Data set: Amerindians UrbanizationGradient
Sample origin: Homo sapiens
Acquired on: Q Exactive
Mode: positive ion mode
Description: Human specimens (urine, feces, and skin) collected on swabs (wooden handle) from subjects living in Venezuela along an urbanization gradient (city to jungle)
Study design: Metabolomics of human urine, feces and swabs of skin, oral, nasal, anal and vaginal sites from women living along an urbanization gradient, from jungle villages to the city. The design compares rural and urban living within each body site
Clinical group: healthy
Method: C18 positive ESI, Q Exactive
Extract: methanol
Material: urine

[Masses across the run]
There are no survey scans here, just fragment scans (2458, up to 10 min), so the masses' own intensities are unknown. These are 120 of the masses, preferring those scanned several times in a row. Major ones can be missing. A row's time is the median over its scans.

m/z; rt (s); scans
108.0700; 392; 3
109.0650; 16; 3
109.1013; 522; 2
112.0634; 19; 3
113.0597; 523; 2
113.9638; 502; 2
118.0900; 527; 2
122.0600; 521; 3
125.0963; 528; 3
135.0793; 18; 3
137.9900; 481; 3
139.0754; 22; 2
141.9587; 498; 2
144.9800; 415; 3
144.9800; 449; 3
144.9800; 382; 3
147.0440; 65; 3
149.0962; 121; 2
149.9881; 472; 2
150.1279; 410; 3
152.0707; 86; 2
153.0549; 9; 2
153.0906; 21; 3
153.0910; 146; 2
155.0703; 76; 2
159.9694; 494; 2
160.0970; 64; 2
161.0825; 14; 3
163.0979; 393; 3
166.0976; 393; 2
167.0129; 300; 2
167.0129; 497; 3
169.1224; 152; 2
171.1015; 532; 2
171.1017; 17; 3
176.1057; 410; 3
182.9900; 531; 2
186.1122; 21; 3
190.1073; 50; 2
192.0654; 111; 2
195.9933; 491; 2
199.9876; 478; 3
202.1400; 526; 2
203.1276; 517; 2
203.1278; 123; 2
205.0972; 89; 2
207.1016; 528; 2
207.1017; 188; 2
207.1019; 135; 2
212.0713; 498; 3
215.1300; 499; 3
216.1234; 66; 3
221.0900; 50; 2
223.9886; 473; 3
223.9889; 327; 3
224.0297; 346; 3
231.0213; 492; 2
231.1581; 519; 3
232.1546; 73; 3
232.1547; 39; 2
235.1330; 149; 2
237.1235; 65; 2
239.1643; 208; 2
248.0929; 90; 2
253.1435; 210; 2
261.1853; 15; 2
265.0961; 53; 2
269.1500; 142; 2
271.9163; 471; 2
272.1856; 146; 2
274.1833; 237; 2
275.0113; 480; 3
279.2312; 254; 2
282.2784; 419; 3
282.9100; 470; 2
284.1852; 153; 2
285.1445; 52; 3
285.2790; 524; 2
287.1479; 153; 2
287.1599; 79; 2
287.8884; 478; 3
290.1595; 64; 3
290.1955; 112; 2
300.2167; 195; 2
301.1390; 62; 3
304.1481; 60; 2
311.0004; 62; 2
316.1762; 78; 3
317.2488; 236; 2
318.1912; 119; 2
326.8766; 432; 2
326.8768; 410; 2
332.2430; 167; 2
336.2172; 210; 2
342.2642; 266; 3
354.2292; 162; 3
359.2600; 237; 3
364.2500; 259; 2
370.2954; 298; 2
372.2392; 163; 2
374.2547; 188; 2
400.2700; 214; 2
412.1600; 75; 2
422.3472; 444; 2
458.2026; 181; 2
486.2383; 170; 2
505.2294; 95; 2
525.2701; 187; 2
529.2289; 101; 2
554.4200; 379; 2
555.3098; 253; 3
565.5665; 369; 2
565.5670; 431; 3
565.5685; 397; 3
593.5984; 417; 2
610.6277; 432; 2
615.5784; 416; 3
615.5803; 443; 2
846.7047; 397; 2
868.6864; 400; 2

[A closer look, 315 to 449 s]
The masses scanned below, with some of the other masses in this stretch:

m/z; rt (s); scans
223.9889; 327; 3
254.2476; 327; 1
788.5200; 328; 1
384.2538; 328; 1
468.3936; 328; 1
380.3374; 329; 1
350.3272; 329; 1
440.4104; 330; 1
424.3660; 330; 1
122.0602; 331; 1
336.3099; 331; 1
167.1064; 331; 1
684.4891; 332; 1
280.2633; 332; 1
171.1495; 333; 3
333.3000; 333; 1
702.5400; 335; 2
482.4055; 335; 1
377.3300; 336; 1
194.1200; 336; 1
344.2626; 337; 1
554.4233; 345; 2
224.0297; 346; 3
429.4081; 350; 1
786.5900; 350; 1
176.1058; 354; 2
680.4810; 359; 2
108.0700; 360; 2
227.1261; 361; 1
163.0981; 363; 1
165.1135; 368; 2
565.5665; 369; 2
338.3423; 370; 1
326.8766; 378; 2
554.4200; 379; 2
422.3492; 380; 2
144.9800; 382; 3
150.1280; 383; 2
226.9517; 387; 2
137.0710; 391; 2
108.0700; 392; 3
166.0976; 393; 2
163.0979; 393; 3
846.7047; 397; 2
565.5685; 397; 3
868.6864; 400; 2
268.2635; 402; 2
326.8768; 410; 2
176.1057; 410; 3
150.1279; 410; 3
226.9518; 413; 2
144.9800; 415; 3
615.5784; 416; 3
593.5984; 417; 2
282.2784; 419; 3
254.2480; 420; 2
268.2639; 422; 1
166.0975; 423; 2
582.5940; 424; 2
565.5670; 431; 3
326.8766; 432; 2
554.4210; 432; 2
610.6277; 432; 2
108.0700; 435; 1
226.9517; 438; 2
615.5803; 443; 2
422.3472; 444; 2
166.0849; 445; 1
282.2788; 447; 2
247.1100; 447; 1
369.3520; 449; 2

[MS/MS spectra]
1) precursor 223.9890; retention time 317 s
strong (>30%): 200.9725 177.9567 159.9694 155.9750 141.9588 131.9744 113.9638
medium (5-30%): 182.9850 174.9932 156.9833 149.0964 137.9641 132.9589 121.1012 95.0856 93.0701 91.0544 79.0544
Likely inorganic or metal-containing ion. Estimated probability 0.80.

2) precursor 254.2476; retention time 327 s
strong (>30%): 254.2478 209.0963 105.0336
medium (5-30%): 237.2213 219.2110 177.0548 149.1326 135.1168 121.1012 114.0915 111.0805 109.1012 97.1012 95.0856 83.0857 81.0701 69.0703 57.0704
The ion is C16H32NO+.

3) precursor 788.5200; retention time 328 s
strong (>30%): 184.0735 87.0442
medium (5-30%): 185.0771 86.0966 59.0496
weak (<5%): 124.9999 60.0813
Tentative composition C43H76NNaO8P+. Another ion of the same compound would help confirm this. Estimated probability 0.73.
Annotated peaks: 87.0442: C4H7O2+; 86.0966: C5H12N+; 59.0496: C3H7O+

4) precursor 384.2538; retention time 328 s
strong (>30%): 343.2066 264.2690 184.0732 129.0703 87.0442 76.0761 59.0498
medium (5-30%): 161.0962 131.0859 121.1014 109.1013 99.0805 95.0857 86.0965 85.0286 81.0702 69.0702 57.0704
By mass alone: 131.0859 C10H11+, 129.0703 C10H9+, 121.1014 C9H13+, 109.1013 C8H13+, 95.0857 C7H11+, 87.0442 C4H7O2+, 86.0965 C5H12N+, 85.0286 C4H5O2+, 81.0702 C6H9+, 76.0761 C3H10NO+, 69.0702 C5H9+, 59.0498 C3H7O+, 57.0704 C4H9+. No formula scored well. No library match.

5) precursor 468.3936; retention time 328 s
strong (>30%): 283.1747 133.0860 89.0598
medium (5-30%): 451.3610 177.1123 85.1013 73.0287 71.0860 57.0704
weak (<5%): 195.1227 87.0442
By mass alone: 89.0598 C4H9O2+, 85.1013 C6H13+, 73.0287 C3H5O2+, 71.0860 C5H11+, 57.0704 C4H9+. Commonly read as 89.0598 (polyethylene glycol unit), though other structures fit. No formula scored well. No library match.

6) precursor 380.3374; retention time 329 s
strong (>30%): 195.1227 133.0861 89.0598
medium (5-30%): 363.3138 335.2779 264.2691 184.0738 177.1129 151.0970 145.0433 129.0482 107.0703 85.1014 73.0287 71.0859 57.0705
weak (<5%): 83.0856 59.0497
Likely 3,6,9,12-Tetraoxatetracosan-1-ol, CCCCCCCCCCCCOCCOCCOCCOCCO or a close isomer (C20H42O5, [M+NH4]+). Estimated probability 0.78. Likely class: Organooxygen compounds.
Annotated peaks: 335.2779: C18H39O5+ (C2H7N lost); 264.2691: C18H34N+; 195.1227: C8H19O5+; 151.0970: C6H15O4+; 107.0703: C4H11O3+; 85.1014: C6H13+; 73.0287: C3H5O2+; 71.0859: C5H11+; 57.0705: C4H9+

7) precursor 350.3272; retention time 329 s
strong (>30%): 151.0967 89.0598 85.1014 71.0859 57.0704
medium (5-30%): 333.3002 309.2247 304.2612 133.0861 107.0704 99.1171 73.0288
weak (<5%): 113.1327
Tentatively 2-[2-(2-tridecoxyethoxy)ethoxy]ethanol, CCCCCCCCCCCCCOCCOCCOCCO or a related isomer (C19H40O4, [M+NH4]+). Estimated probability 0.58. Likely class: Organooxygen compounds.
Annotated peaks: 333.3002: C19H41O4+ (NH3 lost); 151.0967: C6H15O4+; 107.0704: C4H11O3+; 99.1171: C7H15+; 85.1014: C6H13+; 73.0288: C3H5O2+; 71.0859: C5H11+; 57.0704: C4H9+

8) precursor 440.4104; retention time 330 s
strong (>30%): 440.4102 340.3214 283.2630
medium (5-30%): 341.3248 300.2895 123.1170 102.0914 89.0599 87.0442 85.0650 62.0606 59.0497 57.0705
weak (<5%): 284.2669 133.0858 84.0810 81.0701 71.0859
Ion C27H54NO3+, likely [M+H]+ of C27H53NO3; structure open. Estimated probability 0.85.
Structure candidates for C27H53NO3 [M+H]+, most likely first: CCCCCCCCCCCCCCCC(=O)OCCN1C(C)(C)CC(O)CC1(C)C (in silico), p=0.13; not listed, p=0.87
Annotated peaks: 440.4102: C27H54NO3+ precursor; 340.3214: C21H42NO2+; 300.2895: C18H38NO2+; 283.2630: C18H35O2+; 123.1170: C9H15+; 102.0914: C5H12NO+; 87.0442: C4H7O2+; 85.0650: C5H9O+; 84.0810: C5H10N+; 81.0701: C6H9+; 71.0859: C5H11+; 62.0606: C2H8NO+; 59.0497: C3H7O+; 57.0705: C4H9+

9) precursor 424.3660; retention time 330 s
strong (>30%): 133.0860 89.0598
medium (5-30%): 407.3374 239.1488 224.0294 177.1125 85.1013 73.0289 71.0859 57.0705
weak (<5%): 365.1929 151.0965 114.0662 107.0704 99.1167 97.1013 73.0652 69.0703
Tentatively Laureth-5, CCCCCCCCCCCCOCCOCCOCCOCCOCCO or a related isomer (C22H46O6, [M+NH4]+). Estimated probability 0.69.
Annotated peaks: 407.3374: C22H47O6+ (NH3 lost); 239.1488: C10H23O6+; 151.0965: C6H15O4+; 107.0704: C4H11O3+; 85.1013: C6H13+; 73.0289: C3H5O2+; 71.0859: C5H11+; 69.0703: C5H9+; 57.0705: C4H9+

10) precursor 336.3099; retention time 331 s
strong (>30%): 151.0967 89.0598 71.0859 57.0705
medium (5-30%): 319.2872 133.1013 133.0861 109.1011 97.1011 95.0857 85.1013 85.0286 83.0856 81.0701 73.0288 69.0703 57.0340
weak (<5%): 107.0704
Likely Triethylene Glycol Monododecyl Ether, CCCCCCCCCCCCOCCOCCOCCO or a close isomer (C18H38O4, [M+NH4]+). Estimated probability 0.77. Likely class: Organooxygen compounds.
Annotated peaks: 151.0967: C6H15O4+; 133.1013: C10H13+; 109.1011: C8H13+; 107.0704: C4H11O3+; 97.1011: C7H13+; 95.0857: C7H11+; 85.1013: C6H13+; 85.0286: C4H5O2+; 83.0856: C6H11+; 81.0701: C6H9+; 73.0288: C3H5O2+; 71.0859: C5H11+; 69.0703: C5H9+; 57.0705: C4H9+; 57.0340: C3H5O+

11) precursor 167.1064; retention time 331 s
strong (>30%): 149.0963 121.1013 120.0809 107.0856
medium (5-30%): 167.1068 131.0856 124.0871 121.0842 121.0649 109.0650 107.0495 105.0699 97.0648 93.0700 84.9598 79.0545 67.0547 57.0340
Precursor loses H2O to 149.0963, CH2O2 to 121.1013, C2H6O to 121.0649, C2H4O2 to 107.0856. By mass alone: 121.1013 C9H13+, 120.0809 C8H10N+, 109.0650 C7H9O+, 107.0856 C8H11+, 107.0495 C7H7O+, 105.0699 C8H9+, 93.0700 C7H9+, 79.0545 C6H7+, 67.0547 C5H7+, 57.0340 C3H5O+. Commonly read as 120.0809 (phenylalanine immonium), though other structures fit. No formula scored well. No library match.

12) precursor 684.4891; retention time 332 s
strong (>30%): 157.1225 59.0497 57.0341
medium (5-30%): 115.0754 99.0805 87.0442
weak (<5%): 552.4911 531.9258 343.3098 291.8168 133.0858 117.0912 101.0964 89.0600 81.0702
Tentative composition C34H70NO12+. Estimated probability 0.79.
Annotated peaks: 157.1225: C9H17O2+; 115.0754: C6H11O2+; 99.0805: C6H11O+; 87.0442: C4H7O2+; 59.0497: C3H7O+; 57.0341: C3H5O+

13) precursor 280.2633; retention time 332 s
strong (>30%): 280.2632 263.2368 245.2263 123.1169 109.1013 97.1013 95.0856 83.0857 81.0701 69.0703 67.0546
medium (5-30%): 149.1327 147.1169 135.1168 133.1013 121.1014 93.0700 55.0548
Tentatively the lipid FA 18:2 amide (C18H33NO, [M+H]+). Estimated probability 0.56.
Annotated peaks: 280.2632: C18H34NO+ precursor; 263.2368: C18H31O+ (NH3 lost); 245.2263: C18H29+ (H2O + NH3 lost); 149.1327: C11H17+; 147.1169: C11H15+; 135.1168: C10H15+; 133.1013: C10H13+; 123.1169: C9H15+; 121.1014: C9H13+; 109.1013: C8H13+; 97.1013: C7H13+; 95.0856: C7H11+; 93.0700: C7H9+; 83.0857: C6H11+; 81.0701: C6H9+; 69.0703: C5H9+; 67.0546: C5H7+; 55.0548: C4H7+

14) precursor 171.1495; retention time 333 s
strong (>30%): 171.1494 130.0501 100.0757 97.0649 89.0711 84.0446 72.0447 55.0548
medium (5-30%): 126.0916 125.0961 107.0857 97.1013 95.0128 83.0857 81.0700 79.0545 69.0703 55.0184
Tentatively 3-Cyclohexyl-1,1-dimethylurea, CN(C)C(=O)NC1CCCCC1 or a related isomer (C9H18N2O, [M+H]+). Estimated probability 0.55.
Structure candidates for C9H18N2O [M+H]+, most likely first: 3-Cyclohexyl-1,1-dimethylurea, CN(C)C(=O)NC1CCCCC1, p=0.43; not listed, p=0.57
Annotated peaks: 171.1494: C9H19N2O+ precursor; 126.0916: C7H12NO+ (C2H7N lost); 125.0961: C8H13O+ (CH6N2 lost); 107.0857: C8H11+; 100.0757: C5H10NO+ (C4H9N lost); 97.1013: C7H13+ (C2H6N2O lost); 97.0649: C6H9O+ (C3H10N2 lost); 89.0711: C3H9N2O+ (C6H10 lost); 84.0446: C4H6NO+ (C5H13N lost); 83.0857: C6H11+ (C3H8N2O lost); 81.0700: C6H9+ (C3H10N2O lost); 79.0545: C6H7+; 72.0447: C3H6NO+ (C6H13N lost); 69.0703: C5H9+; 55.0548: C4H7+; 55.0184: C3H3O+

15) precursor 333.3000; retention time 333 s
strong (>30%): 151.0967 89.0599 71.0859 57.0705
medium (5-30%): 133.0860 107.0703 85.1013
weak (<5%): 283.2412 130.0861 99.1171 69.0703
Elutes with scan 7, and together they fit one molecule, C19H40O4, as [M+NH4]+ there and [M+H]+ here. Tentatively 2-[2-(2-tridecoxyethoxy)ethoxy]ethanol, CCCCCCCCCCCCCOCCOCCOCCO or a related isomer (C19H40O4, [M+H]+). Estimated probability 0.65. Likely class: Organooxygen compounds.
Annotated peaks: 151.0967: C6H15O4+; 107.0703: C4H11O3+; 85.1013: C6H13+; 71.0859: C5H11+; 57.0705: C4H9+

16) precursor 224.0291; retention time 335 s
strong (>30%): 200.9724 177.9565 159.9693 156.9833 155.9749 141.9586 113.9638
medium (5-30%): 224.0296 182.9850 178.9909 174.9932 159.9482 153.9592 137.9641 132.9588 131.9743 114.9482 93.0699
Likely inorganic or metal-containing ion. Estimated probability 0.80.

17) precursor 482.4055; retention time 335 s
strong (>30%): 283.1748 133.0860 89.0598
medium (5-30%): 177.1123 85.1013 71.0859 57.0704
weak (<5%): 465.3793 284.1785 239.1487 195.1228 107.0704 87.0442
Ion C25H56NO7+, likely [M+NH4]+ of C25H52O7; structure open. Estimated probability 0.88. Likely class: Organooxygen compounds.
Structure candidates for C25H52O7 [M+NH4]+, most likely first: CCCCCCCCCCCCCOCCOCCOCCOCCOCCOCCO, p=0.27; CCCCCCCCCCCC(C)OCCOCCOCCOCCOCCOCCO (in silico), p=0.08; not listed, p=0.65
Annotated peaks: 283.1748: C12H27O7+; 85.1013: C6H13+; 71.0859: C5H11+; 57.0704: C4H9+

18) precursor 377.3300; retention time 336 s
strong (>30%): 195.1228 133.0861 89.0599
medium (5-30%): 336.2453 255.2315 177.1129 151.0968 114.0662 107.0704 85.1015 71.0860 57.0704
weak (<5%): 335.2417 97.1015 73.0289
By mass alone: 114.0662 C4H8N3O+, 107.0704 C4H11O3+, 89.0599 C4H9O2+, 85.1015 C6H13+, 71.0860 C5H11+, 57.0704 C4H9+. Commonly read as 89.0599 (polyethylene glycol unit), though other structures fit. No formula scored well. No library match.

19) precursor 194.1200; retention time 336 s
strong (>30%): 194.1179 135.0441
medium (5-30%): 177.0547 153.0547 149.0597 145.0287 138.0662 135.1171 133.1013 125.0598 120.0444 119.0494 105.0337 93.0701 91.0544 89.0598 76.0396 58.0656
By mass alone: 89.0598 C4H9O2+, 76.0396 C2H6NO2+, 58.0656 C3H8N+. Commonly read as 89.0598 (polyethylene glycol unit), though other structures fit. No formula scored well. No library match.

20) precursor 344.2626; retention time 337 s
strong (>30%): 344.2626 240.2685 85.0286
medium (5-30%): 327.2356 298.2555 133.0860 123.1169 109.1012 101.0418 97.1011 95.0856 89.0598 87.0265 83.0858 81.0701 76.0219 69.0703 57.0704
Ion C19H38NO2S+, likely [M+H]+ of C19H37NO2S; structure open. This scan alone may not settle the call. Estimated probability 0.77.
Structure candidates for C19H37NO2S [M+H]+, most likely first: CCCCCCCCCCCCCCCC1NC(C(=O)O)CS1 (in silico), p=0.15; not listed, p=0.85
Annotated peaks: 344.2626: C19H38NO2S+ precursor; 327.2356: C19H35O2S+ (NH3 lost); 298.2555: C18H36NS+ (CH2O2 lost); 240.2685: C16H34N+; 123.1169: C9H15+; 109.1012: C8H13+; 101.0418: C5H9S+; 97.1011: C7H13+; 95.0856: C7H11+; 87.0265: C4H7S+; 85.0286: C4H5O2+; 83.0858: C6H11+; 81.0701: C6H9+; 76.0219: C2H6NS+; 69.0703: C5H9+; 57.0704: C4H9+

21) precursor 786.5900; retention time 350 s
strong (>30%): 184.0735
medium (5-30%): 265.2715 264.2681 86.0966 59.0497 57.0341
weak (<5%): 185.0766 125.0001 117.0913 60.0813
By mass alone: 86.0966 C5H12N+, 59.0497 C3H7O+, 57.0341 C3H5O+. No formula scored well. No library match.

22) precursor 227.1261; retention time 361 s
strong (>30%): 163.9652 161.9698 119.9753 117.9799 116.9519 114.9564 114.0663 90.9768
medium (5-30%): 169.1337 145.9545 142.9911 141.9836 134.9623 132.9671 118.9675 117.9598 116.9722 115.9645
Likely inorganic or metal-containing ion. Estimated probability 0.80.

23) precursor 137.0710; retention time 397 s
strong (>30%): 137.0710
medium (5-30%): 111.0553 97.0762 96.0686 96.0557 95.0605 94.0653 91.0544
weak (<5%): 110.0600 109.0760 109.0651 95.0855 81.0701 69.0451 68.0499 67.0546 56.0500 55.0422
The ion is C7H9N2O+. Estimated probability 0.99.
Annotated peaks: 137.0710: C7H9N2O+ precursor; 111.0553: C5H7N2O+ (C2H2 lost); 110.0600: C6H8NO+ (HCN lost); 109.0760: C6H9N2+ (CO lost); 95.0605: C5H7N2+ (C2H2O lost); 94.0653: C6H8N+ (HNCO lost); 81.0701: C6H9+ (CN2O lost); 69.0451: C3H5N2+ (C4H4O lost); 68.0499: C4H6N+ (C3H3NO lost); 67.0546: C5H7+ (C2H2N2O lost); 56.0500: C3H6N+ (C4H3NO lost)

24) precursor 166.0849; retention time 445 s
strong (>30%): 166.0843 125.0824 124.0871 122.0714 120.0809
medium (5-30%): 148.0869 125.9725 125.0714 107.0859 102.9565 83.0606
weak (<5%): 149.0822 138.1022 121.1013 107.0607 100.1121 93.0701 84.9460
By mass alone: 125.0714 C6H9N2O+, 120.0809 C8H10N+, 107.0859 C8H11+. Commonly read as 120.0809 (phenylalanine immonium), though other structures fit. No formula scored well. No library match.

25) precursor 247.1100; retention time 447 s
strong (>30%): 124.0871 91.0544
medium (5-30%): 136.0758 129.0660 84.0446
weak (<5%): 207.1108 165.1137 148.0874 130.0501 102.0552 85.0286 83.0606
By mass alone: 129.0660 C5H9N2O2+, 91.0544 C7H7+, 84.0446 C4H6NO+. Commonly read as 91.0544 (benzyl or tropylium), 84.0446 (glutamate or glutamine fragment), though other structures fit. No formula scored well. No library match.

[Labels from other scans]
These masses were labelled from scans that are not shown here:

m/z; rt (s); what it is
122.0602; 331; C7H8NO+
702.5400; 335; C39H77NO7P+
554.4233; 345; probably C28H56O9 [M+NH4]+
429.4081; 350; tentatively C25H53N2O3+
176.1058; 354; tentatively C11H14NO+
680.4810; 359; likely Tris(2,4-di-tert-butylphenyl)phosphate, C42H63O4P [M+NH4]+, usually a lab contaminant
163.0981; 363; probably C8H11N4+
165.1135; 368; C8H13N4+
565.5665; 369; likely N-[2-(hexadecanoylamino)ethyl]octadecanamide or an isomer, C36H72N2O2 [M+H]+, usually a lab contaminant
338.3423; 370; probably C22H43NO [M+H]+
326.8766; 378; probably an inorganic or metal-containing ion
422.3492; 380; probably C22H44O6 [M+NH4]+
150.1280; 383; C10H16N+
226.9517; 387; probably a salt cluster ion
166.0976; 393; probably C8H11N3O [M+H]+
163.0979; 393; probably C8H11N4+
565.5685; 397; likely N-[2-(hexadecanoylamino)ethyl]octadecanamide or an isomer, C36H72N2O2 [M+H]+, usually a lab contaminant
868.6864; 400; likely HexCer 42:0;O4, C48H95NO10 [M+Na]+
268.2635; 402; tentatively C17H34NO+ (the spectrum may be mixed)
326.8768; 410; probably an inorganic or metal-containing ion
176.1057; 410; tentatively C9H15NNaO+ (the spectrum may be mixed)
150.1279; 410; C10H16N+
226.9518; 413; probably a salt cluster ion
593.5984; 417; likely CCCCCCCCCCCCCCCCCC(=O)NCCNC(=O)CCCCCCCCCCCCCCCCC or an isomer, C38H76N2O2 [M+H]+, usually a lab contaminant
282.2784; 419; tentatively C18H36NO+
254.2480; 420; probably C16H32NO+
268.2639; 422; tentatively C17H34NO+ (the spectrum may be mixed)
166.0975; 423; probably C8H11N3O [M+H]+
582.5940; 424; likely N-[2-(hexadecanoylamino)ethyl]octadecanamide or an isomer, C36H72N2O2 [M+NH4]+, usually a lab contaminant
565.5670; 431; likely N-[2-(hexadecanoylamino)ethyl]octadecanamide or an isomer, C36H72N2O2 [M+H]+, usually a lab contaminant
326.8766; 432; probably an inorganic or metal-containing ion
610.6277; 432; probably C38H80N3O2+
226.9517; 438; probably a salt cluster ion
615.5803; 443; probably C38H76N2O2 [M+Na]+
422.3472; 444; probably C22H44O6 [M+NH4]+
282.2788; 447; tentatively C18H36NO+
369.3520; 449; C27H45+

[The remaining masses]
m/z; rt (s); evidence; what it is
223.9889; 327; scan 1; probably an inorganic or metal-containing ion
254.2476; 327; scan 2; probably C16H32NO+
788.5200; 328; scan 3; tentatively C43H76NNaO8P+
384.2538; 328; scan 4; unknown
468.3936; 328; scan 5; unknown
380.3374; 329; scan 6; likely 3,6,9,12-Tetraoxatetracosan-1-ol or an isomer, C20H42O5 [M+NH4]+, usually a lab contaminant
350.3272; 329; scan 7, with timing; probably [M+NH4]+ of the molecule that gives 333.3000 (tentatively 2-[2-(2-tridecoxyethoxy)ethoxy]ethanol or an isomer), usually a lab contaminant
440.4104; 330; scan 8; probably C27H53NO3 [M+H]+
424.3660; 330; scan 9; tentatively Laureth-5 or an isomer, C22H46O6 [M+NH4]+, usually a lab contaminant
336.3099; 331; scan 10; likely Triethylene Glycol Monododecyl Ether or an isomer, C18H38O4 [M+NH4]+, usually a lab contaminant
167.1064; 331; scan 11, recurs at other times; unknown (perhaps background, or a peak's tail)
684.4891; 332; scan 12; tentatively C34H70NO12+
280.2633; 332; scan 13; tentatively FA 18:2 amide, C18H33NO [M+H]+
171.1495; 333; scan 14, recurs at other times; tentatively 3-Cyclohexyl-1,1-dimethylurea or an isomer, C9H18N2O [M+H]+ (perhaps background, or a peak's tail)
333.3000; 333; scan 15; tentatively 2-[2-(2-tridecoxyethoxy)ethoxy]ethanol or an isomer, C19H40O4 [M+H]+, usually a lab contaminant
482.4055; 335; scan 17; probably C25H52O7 [M+NH4]+, in a PEG-type series, so probably a contaminant
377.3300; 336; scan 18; unknown
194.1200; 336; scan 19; unknown
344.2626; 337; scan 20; probably C19H37NO2S [M+H]+
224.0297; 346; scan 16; probably an inorganic or metal-containing ion
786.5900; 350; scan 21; unknown
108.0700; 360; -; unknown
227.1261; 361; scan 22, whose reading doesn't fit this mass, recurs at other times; unknown (perhaps background, or a peak's tail)
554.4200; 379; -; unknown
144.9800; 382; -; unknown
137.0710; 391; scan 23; C7H9N2O+
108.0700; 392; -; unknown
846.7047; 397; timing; probably [M+H]+ of the molecule that gives 868.6864 (likely HexCer 42:0;O4)
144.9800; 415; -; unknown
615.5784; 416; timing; probably [M+Na]+ of the molecule that gives 593.5984 (C38H76N2O2), usually a lab contaminant
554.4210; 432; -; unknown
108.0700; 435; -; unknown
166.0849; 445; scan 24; unknown
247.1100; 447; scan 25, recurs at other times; unknown (perhaps background, or a peak's tail)

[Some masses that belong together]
- At 333 s, 2 masses probably come from one molecule, tentatively 2-[2-(2-tridecoxyethoxy)ethoxy]ethanol or an isomer (C19H40O4), usually a lab contaminant: 333.3000 [M+H]+ and 350.3272 [M+NH4]+.
- At 400 s, 2 masses probably come from one molecule, likely HexCer 42:0;O4 (C48H95NO10): 868.6864 [M+Na]+ and 846.7047 [M+H]+.
- At 417 s, 2 masses probably come from one molecule, likely CCCCCCCCCCCCCCCCCC(=O)NCCNC(=O)CCCCCCCCCCCCCCCCC or an isomer (C38H76N2O2), usually a lab contaminant: 593.5984 [M+H]+ and 615.5784 [M+Na]+.